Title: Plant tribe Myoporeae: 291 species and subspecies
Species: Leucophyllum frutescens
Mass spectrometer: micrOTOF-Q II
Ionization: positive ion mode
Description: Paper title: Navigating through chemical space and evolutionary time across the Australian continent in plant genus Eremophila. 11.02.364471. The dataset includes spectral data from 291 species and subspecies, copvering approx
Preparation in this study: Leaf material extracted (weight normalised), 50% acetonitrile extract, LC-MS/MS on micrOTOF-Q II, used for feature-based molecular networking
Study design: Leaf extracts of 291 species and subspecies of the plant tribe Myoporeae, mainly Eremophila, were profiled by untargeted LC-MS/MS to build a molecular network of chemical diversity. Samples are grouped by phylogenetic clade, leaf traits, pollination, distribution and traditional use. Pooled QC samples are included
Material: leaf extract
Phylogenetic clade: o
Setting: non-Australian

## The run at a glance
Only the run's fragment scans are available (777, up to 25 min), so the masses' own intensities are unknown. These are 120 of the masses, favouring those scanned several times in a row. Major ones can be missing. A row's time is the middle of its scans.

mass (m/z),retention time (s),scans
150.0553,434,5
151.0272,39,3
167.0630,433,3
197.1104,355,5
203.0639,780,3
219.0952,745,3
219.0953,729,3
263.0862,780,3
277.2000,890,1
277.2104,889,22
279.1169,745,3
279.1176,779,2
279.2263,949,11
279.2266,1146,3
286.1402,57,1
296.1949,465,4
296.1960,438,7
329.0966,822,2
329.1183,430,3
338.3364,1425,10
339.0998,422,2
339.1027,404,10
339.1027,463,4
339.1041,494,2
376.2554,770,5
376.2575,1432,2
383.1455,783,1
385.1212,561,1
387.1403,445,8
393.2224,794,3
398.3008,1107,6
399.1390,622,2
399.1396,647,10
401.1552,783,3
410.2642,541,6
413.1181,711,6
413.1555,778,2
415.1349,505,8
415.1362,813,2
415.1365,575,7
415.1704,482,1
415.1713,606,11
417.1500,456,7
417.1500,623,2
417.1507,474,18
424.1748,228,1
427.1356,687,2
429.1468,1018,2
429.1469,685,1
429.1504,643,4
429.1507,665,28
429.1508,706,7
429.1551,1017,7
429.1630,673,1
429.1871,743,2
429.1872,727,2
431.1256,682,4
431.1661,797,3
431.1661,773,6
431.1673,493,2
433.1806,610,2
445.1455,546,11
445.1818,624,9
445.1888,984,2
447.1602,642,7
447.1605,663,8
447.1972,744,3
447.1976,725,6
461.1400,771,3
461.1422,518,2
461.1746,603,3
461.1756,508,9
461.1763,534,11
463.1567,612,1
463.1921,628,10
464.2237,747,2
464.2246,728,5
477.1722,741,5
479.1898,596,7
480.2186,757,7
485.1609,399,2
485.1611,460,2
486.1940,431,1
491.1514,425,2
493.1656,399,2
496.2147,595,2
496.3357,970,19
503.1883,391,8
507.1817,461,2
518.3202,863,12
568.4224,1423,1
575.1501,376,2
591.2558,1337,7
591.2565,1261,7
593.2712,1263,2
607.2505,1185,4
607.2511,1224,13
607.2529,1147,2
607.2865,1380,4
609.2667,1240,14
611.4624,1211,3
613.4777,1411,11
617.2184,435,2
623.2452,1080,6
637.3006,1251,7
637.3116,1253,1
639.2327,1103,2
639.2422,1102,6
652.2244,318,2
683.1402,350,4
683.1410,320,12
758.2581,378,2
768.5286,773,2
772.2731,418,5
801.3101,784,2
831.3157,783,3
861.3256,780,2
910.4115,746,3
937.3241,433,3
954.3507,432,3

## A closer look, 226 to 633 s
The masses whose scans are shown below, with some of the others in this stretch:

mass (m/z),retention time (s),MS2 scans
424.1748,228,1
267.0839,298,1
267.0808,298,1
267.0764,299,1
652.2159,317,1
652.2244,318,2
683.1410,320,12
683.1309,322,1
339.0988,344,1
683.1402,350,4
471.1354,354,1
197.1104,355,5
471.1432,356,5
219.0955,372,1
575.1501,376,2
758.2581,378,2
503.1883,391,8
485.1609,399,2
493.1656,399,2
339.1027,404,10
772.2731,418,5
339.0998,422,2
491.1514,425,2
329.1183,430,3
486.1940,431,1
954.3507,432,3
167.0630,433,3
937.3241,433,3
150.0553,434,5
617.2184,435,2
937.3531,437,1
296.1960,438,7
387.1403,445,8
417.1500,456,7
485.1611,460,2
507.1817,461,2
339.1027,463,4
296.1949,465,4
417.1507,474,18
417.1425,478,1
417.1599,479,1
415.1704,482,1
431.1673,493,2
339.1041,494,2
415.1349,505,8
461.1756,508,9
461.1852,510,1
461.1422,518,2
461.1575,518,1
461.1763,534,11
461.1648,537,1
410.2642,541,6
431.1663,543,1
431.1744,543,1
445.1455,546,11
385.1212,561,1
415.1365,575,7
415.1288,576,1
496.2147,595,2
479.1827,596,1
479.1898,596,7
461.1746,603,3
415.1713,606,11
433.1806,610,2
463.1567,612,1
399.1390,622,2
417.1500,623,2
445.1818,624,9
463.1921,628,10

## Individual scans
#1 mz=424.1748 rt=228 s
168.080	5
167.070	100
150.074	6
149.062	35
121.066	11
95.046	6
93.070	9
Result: C17H30NO11+; most likely C17H26O11 as [M+NH4]+. No structure assigned. Class: Prenol lipids.
Peak assignments: 168.080 C12H10N+; 167.070 C9H11O3+; 150.074 C5H12NO4+; 121.066 C8H9O+; 93.070 C7H9+
Structure candidates for C17H26O11 [M+NH4]+, most likely first: 8-O-acetylharpagide, CC(=O)OC1(C)CC(O)C2(O)C=COC(OC3OC(CO)C(O)C(O)C3O)C12 9%; CC(=O)OC1(C)C(O)C(O)C2C=COC(OC3OC(CO)C(O)C(O)C3O)C21 4%; something else 87%

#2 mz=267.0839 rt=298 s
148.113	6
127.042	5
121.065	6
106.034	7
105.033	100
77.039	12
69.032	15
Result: Composition C13H15O6+; not identified further.
Peak assignments: 121.065 C8H9O+; 105.033 C7H5O+; 77.039 C6H5+; 69.032 C4H5O+
Structure candidates, most likely first: vacciniin, O=C(OCC1OC(O)C(O)C(O)C1O)c1ccccc1 as [M+H-H2O]+ 42%; O=C(OC1C(CO)OC(O)C(O)C1O)c1ccccc1 as [M+H-H2O]+ 4%; O=C(OC1C(O)C2COC(O2)C1O)c1ccccc1 as [M+H]+ 3%; O=C(OC1C2OCC(O2)C(O)C1O)c1ccccc1 as [M+H]+ 3%; O=C(OC1C2COC(O2)C(O)C1O)c1ccccc1 as [M+H]+ 3%; something else 45%

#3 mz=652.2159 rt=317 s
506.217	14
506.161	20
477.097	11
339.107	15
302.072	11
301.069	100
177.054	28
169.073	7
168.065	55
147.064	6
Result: Best ion formula, uncertain: C30H38NO15+.
Peak assignments: 506.161 C24H28NO11+; 477.097 C22H21O12+; 339.107 C16H19O8+; 301.069 C16H13O6+; 177.054 C10H9O3+; 168.065 C8H10NO3+; 147.064 C6H11O4+

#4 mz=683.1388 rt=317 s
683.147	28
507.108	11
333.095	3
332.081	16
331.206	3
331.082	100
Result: Composition C29H31O19+; not identified further. A better scan would help confirm this.
Peak assignments: 683.147 C29H31O19+ (precursor); 507.108 C23H23O13+; 331.082 C17H15O7+

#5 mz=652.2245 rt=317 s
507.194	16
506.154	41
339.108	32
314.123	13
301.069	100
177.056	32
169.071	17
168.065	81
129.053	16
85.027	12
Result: Best ion formula, uncertain: C30H38NO15+.
Peak assignments: 506.154 C20H28NO14+; 339.108 C16H19O8+; 314.123 C14H20NO7+; 301.069 C16H13O6+; 177.056 C10H9O3+; 168.065 C8H10NO3+; 129.053 C6H9O3+; 85.027 C4H5O2+

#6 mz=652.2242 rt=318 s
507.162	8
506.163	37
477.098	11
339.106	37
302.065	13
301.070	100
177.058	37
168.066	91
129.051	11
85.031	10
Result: Best ion formula, uncertain: C30H38NO15+.
Peak assignments: 507.162 C28H27O9+; 506.163 C24H28NO11+; 477.098 C22H21O12+; 339.106 C16H19O8+; 302.065 C15H12NO6+; 301.070 C16H13O6+; 168.066 C8H10NO3+

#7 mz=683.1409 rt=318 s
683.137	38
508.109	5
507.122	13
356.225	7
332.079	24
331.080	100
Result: Best ion formula, uncertain: C29H31O19+.
Peak assignments: 683.137 C29H31O19+ (precursor); 331.080 C17H15O7+

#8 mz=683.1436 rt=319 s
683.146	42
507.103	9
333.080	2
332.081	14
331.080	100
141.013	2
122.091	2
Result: Likely Tricin 7-diglucuronoside, COc1cc(-c2cc(=O)c3c(O)cc(OC4OC(C(=O)O)C(O)C(O)C4OC4OC(C(=O)O)C(O)C(O)C4O)cc3o2)cc(OC)c1O or a close isomer (C29H30O19, [M+H]+).
Peak assignments: 683.146 C29H31O19+ (precursor); 507.103 C19H23O16+; 331.080 C17H15O7+
Structure candidates for C29H30O19 [M+H]+, most likely first: Tricin 7-diglucuronoside, COc1cc(-c2cc(=O)c3c(O)cc(OC4OC(C(=O)O)C(O)C(O)C4OC4OC(C(=O)O)C(O)C(O)C4O)cc3o2)cc(OC)c1O 12%; O=C(O)C1OC(OC(=O)C2OC(Oc3cc(O)c4c(=O)cc(-c5cc(O)c(O)c(CCO)c5)oc4c3)C(O)C(O)C2O)C(O)C(O)C1O 8%; something else 80%

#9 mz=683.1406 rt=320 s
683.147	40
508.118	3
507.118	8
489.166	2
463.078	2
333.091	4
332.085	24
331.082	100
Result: Composition C29H31O19+; not identified further. A better scan would help confirm this.
Peak assignments: 683.147 C29H31O19+ (precursor); 331.082 C17H15O7+

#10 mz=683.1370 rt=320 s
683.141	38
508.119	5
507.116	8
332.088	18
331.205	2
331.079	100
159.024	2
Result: Composition C29H31O19+; not identified further. A better scan would help confirm this.
Peak assignments: 683.141 C29H31O19+ (precursor); 331.079 C17H15O7+

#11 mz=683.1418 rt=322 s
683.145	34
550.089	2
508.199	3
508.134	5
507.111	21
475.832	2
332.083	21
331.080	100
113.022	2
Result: Best ion formula, uncertain: C29H31O19+. Class: Flavonoids. A better scan would help confirm this.
Peak assignments: 683.145 C29H31O19+ (precursor); 507.111 C23H23O13+; 331.080 C17H15O7+

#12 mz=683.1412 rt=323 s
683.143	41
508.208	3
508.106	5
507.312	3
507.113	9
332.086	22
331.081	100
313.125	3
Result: Best ion formula, uncertain: C29H31O19+. Class: Flavonoids. A better scan would help confirm this.
Peak assignments: 683.143 C29H31O19+ (precursor); 507.113 C23H23O13+; 331.081 C17H15O7+

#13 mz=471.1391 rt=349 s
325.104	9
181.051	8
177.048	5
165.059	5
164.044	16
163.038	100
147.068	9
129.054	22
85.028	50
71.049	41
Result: Likely metal adduct ion.

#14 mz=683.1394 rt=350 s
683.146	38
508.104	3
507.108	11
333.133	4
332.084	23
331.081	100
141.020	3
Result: Composition C29H31O19+; not identified further. A better scan would help confirm this.
Peak assignments: 683.146 C29H31O19+ (precursor); 507.108 C23H23O13+; 333.133 C18H21O6+; 331.081 C17H15O7+

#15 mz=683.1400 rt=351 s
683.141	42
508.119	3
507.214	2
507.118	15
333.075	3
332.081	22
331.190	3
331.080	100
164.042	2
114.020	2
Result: Composition C29H31O19+; not identified further. Class: Flavonoids. A better scan would help confirm this.
Peak assignments: 683.141 C29H31O19+ (precursor); 331.080 C17H15O7+

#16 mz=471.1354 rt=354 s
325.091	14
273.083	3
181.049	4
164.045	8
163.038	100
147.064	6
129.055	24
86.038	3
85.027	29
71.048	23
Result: Likely metal adduct ion.

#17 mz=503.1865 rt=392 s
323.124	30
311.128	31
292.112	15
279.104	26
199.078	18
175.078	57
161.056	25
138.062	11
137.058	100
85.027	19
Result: Likely Dehydrodiconiferyl alcohol 4-O-beta-D-glucopyranoside, COc1cc(C2Oc3c(OC)cc(C=CCO)cc3C2CO)ccc1OC1OC(CO)C(O)C(O)C1O or a close isomer (C26H32O11, [M+H-H2O]+). A better scan would help confirm this.
Peak assignments: 311.128 C19H19O4+; 279.104 C18H15O3+; 137.058 C8H9O2+; 85.027 C4H5O2+
Structure candidates for C26H32O11 [M+H-H2O]+, most likely first: Dehydrodiconiferyl alcohol 4-O-beta-D-glucopyranoside, COc1cc(C2Oc3c(OC)cc(C=CCO)cc3C2CO)ccc1OC1OC(CO)C(O)C(O)C1O 24%; something else 76%

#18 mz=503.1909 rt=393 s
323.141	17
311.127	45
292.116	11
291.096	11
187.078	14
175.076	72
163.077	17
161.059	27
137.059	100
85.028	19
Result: Likely Dehydrodiconiferyl alcohol 4-O-beta-D-glucopyranoside, COc1cc(C2Oc3c(OC)cc(C=CCO)cc3C2CO)ccc1OC1OC(CO)C(O)C(O)C1O or a close isomer (C26H32O11, [M+H-H2O]+).
Peak assignments: 323.141 C24H19O+; 311.127 C19H19O4+; 175.076 C11H11O2+; 163.077 C10H11O2+; 161.059 C10H9O2+; 137.059 C8H9O2+; 85.028 C4H5O2+
Structure candidates for C26H32O11 [M+H-H2O]+, most likely first: Dehydrodiconiferyl alcohol 4-O-beta-D-glucopyranoside, COc1cc(C2Oc3c(OC)cc(C=CCO)cc3C2CO)ccc1OC1OC(CO)C(O)C(O)C1O 12%; something else 88%

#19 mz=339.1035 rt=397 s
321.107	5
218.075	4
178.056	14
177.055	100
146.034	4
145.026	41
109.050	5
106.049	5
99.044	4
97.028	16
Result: Best ion formula, uncertain: C16H19O8+. A better scan would help confirm this.
Peak assignments: 177.055 C10H9O3+; 109.050 C3H9O4+; 99.044 C5H7O2+; 97.028 C5H5O2+

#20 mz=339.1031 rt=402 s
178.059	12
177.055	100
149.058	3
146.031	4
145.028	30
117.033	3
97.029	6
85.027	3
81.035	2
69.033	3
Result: Best ion formula, uncertain: C16H19O8+. A better scan would help confirm this.
Peak assignments: 177.055 C10H9O3+; 145.028 C9H5O2+; 97.029 C5H5O2+

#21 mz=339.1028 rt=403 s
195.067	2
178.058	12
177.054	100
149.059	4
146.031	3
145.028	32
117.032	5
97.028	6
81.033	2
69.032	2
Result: C16H19O8+; most likely C16H20O9 as [M+H-H2O]+. No structure assigned. A better scan would help confirm this.
Peak assignments: 177.054 C10H9O3+; 145.028 C9H5O2+; 117.032 C8H5O+; 97.028 C5H5O2+

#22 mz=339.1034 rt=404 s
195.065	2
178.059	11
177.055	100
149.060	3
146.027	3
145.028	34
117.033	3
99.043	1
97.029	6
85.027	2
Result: C16H19O8+; most likely C16H20O9 as [M+H-H2O]+. No structure assigned. A better scan would help confirm this.
Peak assignments: 177.055 C10H9O3+; 145.028 C9H5O2+; 97.029 C5H5O2+

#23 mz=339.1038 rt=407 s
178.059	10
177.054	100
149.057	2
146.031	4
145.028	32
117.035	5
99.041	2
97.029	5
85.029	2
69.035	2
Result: Best ion formula, uncertain: C16H19O8+. Class: Cinnamic acids and derivatives.
Peak assignments: 177.054 C10H9O3+; 145.028 C9H5O2+; 117.035 C8H5O+; 97.029 C5H5O2+

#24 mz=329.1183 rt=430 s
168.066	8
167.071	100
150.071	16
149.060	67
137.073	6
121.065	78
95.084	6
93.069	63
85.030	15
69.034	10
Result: C15H21O8+; most likely C15H20O8 as [M+H]+. No structure assigned. Class: Prenol lipids.
Peak assignments: 167.071 C9H11O3+; 149.060 C9H9O2+; 121.065 C8H9O+; 95.084 C7H11+; 93.069 C7H9+; 85.030 C4H5O2+; 69.034 C4H5O+

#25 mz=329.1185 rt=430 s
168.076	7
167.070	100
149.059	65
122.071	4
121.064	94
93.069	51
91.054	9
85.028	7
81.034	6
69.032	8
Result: Composition C15H21O8+; not identified further. A better scan would help confirm this.
Peak assignments: 167.070 C9H11O3+; 149.059 C9H9O2+; 121.064 C8H9O+; 93.069 C7H9+; 91.054 C7H7+; 85.028 C4H5O2+; 81.034 C5H5O+; 69.032 C4H5O+

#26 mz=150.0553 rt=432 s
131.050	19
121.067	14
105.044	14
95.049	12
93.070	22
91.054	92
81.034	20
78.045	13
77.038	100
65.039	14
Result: Composition C8H8NO2+; not identified further.
Peak assignments: 95.049 C6H7O+; 91.054 C7H7+; 81.034 C5H5O+; 77.038 C6H5+; 65.039 C5H5+

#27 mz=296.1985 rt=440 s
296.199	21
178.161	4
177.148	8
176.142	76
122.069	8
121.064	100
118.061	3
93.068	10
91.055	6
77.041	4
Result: Composition C20H26NO+; not identified further.
Peak assignments: 296.199 C20H26NO+ (precursor); 178.161 C12H20N+; 176.142 C12H18N+; 121.064 C8H9O+; 93.068 C7H9+; 91.055 C7H7+

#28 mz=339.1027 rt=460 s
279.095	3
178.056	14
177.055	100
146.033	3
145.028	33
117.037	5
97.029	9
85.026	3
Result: Best ion formula, uncertain: C16H19O8+. A better scan would help confirm this.
Peak assignments: 177.055 C10H9O3+; 145.028 C9H5O2+; 97.029 C5H5O2+

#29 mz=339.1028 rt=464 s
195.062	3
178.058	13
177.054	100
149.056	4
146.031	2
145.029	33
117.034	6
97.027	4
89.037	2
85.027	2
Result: C16H19O8+; most likely C16H20O9 as [M+H-H2O]+. No structure assigned. A better scan would help confirm this.
Peak assignments: 177.054 C10H9O3+; 145.029 C9H5O2+; 117.034 C8H5O+

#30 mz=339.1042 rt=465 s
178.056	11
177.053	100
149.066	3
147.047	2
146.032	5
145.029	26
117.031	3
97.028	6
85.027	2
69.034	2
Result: Best ion formula, uncertain: C16H19O8+. Class: Cinnamic acids and derivatives.
Peak assignments: 177.053 C10H9O3+; 145.029 C9H5O2+; 97.028 C5H5O2+

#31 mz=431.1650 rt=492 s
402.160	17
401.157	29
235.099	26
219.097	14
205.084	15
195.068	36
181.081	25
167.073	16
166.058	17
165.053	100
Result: Best ion formula, uncertain: C23H27O8+. A better scan would help confirm this.
Peak assignments: 401.157 C22H25O7+; 235.099 C13H15O4+; 205.084 C12H13O3+; 165.053 C9H9O3+

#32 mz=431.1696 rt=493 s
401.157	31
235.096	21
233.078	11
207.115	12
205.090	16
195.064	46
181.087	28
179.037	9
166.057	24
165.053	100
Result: Composition C23H27O8+; not identified further.
Peak assignments: 401.157 C22H25O7+; 235.096 C13H15O4+; 207.115 C16H15+; 195.064 C10H11O4+; 181.087 C10H13O3+; 165.053 C9H9O3+

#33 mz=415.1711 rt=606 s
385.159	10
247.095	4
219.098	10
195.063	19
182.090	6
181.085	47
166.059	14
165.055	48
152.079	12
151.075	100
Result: Composition C23H27O7+; not identified further.
Peak assignments: 195.063 C10H11O4+; 181.085 C10H13O3+; 165.055 C9H9O3+; 151.075 C9H11O2+

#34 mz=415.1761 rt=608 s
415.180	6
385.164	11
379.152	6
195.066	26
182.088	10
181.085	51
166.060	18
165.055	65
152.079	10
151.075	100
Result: Composition C23H27O7+; not identified further.
Peak assignments: 385.164 C22H25O6+; 379.152 C23H23O5+; 195.066 C10H11O4+; 181.085 C10H13O3+; 165.055 C9H9O3+; 151.075 C9H11O2+

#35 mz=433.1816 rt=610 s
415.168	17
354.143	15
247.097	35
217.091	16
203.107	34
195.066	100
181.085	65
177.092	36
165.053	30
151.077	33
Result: Best ion formula, uncertain: C23H29O8+. Another ion of the same compound would help confirm this.
Peak assignments: 247.097 C14H15O4+; 203.107 C13H15O2+; 195.066 C10H11O4+; 181.085 C10H13O3+; 177.092 C11H13O2+; 165.053 C9H9O3+

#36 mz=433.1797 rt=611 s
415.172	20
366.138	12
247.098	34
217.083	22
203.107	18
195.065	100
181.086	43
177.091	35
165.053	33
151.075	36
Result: Best ion formula, uncertain: C23H29O8+. Another ion of the same compound would help confirm this.
Peak assignments: 415.172 C23H27O7+; 247.098 C14H15O4+; 217.083 C13H13O3+; 203.107 C13H15O2+; 195.065 C10H11O4+; 181.086 C10H13O3+; 177.091 C11H13O2+; 165.053 C9H9O3+; 151.075 C9H11O2+

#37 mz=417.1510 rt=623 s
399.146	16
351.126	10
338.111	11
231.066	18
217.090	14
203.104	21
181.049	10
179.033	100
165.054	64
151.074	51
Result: Best ion formula, uncertain: C22H25O8+.
Peak assignments: 399.146 C22H23O7+; 351.126 C21H19O5+; 231.066 C13H11O4+; 203.104 C13H15O2+; 181.049 C9H9O4+; 179.033 C9H7O4+; 165.054 C9H9O3+; 151.074 C9H11O2+

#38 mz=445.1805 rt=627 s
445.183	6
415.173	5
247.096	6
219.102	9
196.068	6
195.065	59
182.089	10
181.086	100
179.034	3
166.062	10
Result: Composition C24H29O8+; not identified further.
Peak assignments: 445.183 C24H29O8+ (precursor); 415.173 C23H27O7+; 247.096 C14H15O4+; 219.102 C13H15O3+; 195.065 C10H11O4+; 181.086 C10H13O3+

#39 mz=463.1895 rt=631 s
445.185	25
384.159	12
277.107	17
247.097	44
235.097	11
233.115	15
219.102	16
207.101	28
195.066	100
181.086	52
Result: C24H31O9+; most likely C24H30O9 as [M+H]+. No structure assigned.
Peak assignments: 445.185 C24H29O8+; 277.107 C15H17O5+; 247.097 C14H15O4+; 235.097 C13H15O4+; 233.115 C14H17O3+; 219.102 C13H15O3+; 207.101 C12H15O3+; 195.066 C10H11O4+; 181.086 C10H13O3+
Structure candidates for C24H30O9 [M+H]+, most likely first: COc1cc(C(=O)C2COC(c3cc(OC)c(OC)c(OC)c3)C2CO)cc(OC)c1OC 23%; COc1cc(C(=O)C2COCC2C(O)c2cc(OC)c(OC)c(OC)c2)cc(OC)c1OC 6%; COc1cc(C2OCC3C2COC3(O)c2cc(OC)c(OC)c(OC)c2)cc(OC)c1OC (in silico) 4%; something else 67%

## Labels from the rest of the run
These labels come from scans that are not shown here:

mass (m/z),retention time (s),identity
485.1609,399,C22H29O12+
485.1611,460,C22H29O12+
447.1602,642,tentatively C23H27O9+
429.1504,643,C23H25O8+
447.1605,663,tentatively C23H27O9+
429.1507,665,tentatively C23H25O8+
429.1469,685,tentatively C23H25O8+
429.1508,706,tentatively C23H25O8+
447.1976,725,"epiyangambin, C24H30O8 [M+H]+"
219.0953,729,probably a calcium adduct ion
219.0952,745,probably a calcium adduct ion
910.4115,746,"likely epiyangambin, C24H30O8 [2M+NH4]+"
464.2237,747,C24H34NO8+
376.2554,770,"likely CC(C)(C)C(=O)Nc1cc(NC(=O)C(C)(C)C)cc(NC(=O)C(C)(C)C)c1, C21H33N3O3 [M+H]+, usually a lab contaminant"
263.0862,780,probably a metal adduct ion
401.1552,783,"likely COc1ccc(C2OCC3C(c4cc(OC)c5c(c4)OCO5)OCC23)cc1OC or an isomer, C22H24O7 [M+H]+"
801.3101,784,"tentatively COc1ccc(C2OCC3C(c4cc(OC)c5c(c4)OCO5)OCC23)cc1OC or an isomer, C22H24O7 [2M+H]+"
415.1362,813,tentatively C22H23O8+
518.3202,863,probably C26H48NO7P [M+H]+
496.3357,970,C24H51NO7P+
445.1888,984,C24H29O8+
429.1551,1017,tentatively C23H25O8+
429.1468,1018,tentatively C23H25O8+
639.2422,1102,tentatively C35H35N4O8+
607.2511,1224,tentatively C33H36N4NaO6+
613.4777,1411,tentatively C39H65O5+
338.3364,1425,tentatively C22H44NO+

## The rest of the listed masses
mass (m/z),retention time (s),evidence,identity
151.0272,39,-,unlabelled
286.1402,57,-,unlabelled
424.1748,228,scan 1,probably C17H26O11 [M+NH4]+
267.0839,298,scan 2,C13H15O6+
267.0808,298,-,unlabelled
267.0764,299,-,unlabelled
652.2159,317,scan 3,tentatively C30H38NO15+
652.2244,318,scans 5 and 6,tentatively C30H38NO15+
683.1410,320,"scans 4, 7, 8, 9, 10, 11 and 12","likely Tricin 7-diglucuronoside or an isomer, C29H30O19 [M+H]+"
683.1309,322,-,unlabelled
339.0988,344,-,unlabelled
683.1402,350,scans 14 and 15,probably C29H31O19+
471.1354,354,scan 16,probably a metal adduct ion
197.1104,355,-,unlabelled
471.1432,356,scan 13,probably a metal adduct ion
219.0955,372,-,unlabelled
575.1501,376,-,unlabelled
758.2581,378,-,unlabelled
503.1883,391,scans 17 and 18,"likely Dehydrodiconiferyl alcohol 4-O-beta-D-glucopyranoside or an isomer, C26H32O11 [M+H-H2O]+"
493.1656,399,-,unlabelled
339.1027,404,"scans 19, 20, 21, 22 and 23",probably C16H20O9 [M+H-H2O]+
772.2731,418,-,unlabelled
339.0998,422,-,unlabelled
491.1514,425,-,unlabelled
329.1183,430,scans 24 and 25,probably C15H20O8 [M+H]+
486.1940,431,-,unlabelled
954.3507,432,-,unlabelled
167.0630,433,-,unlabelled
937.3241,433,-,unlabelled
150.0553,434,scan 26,C8H8NO2+
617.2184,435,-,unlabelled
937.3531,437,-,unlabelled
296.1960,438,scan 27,C20H26NO+
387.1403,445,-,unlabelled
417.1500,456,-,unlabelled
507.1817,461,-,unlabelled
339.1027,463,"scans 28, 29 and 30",probably C16H20O9 [M+H-H2O]+
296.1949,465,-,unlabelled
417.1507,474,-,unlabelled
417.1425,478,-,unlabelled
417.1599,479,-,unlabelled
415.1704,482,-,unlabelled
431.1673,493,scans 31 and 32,tentatively C23H27O8+
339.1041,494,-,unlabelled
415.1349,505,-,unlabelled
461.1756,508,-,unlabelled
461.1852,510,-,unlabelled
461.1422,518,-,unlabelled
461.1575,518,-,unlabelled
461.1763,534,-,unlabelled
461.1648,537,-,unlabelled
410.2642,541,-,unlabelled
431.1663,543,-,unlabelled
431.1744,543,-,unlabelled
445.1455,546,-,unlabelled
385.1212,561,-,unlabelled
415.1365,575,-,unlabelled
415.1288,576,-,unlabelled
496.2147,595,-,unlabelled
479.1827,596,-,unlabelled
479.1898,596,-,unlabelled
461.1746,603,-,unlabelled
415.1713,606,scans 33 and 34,C23H27O7+
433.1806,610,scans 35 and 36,tentatively C23H29O8+
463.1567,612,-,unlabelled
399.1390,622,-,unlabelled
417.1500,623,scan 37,tentatively C22H25O8+
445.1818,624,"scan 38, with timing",probably [M+H-H2O]+ of the molecule that gives 463.1921 (C24H30O9)
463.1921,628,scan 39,probably C24H30O9 [M+H]+
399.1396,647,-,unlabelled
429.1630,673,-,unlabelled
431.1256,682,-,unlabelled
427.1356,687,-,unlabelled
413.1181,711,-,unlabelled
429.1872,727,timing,probably [M+H-H2O]+ of the molecule that gives 447.1976 (epiyangambin)
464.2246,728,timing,probably [M+NH4]+ of the molecule that gives 447.1976 (epiyangambin)
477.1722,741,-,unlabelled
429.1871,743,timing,probably [M+H-H2O]+ of the molecule that gives 910.4115 (likely epiyangambin)
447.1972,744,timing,probably [M+H]+ of the molecule that gives 910.4115 (likely epiyangambin)
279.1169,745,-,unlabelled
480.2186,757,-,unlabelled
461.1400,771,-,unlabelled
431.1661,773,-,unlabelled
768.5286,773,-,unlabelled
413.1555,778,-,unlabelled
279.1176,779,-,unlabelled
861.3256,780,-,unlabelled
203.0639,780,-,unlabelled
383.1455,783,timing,probably [M+H-H2O]+ of the molecule that gives 401.1552 (C22H24O7)
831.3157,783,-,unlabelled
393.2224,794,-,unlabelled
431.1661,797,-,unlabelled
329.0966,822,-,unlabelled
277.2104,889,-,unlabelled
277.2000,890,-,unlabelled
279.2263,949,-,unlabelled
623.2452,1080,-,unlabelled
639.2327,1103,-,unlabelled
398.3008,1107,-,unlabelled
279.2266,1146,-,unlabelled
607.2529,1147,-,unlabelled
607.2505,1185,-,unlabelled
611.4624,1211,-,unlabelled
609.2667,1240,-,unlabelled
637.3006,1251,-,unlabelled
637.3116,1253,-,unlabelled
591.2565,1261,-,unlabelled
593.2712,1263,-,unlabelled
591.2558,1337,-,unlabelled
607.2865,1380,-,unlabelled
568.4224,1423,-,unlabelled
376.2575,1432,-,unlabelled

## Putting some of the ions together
- At 628 s, 2 masses probably come from one molecule, C24H30O9: 463.1921 [M+H]+ and 445.1818 [M+H-H2O]+.
- At 725 s, 3 masses probably come from one molecule, epiyangambin (C24H30O8): 447.1976 [M+H]+, 464.2246 [M+NH4]+ and 429.1872 [M+H-H2O]+.
- At 746 s, 3 masses probably come from one molecule, likely epiyangambin (C24H30O8): 910.4115 [2M+NH4]+, 447.1972 [M+H]+ and 429.1871 [M+H-H2O]+.
- At 783 s, 2 masses probably come from one molecule, likely COc1ccc(C2OCC3C(c4cc(OC)c5c(c4)OCO5)OCC23)cc1OC or an isomer (C22H24O7): 401.1552 [M+H]+ and 383.1455 [M+H-H2O]+.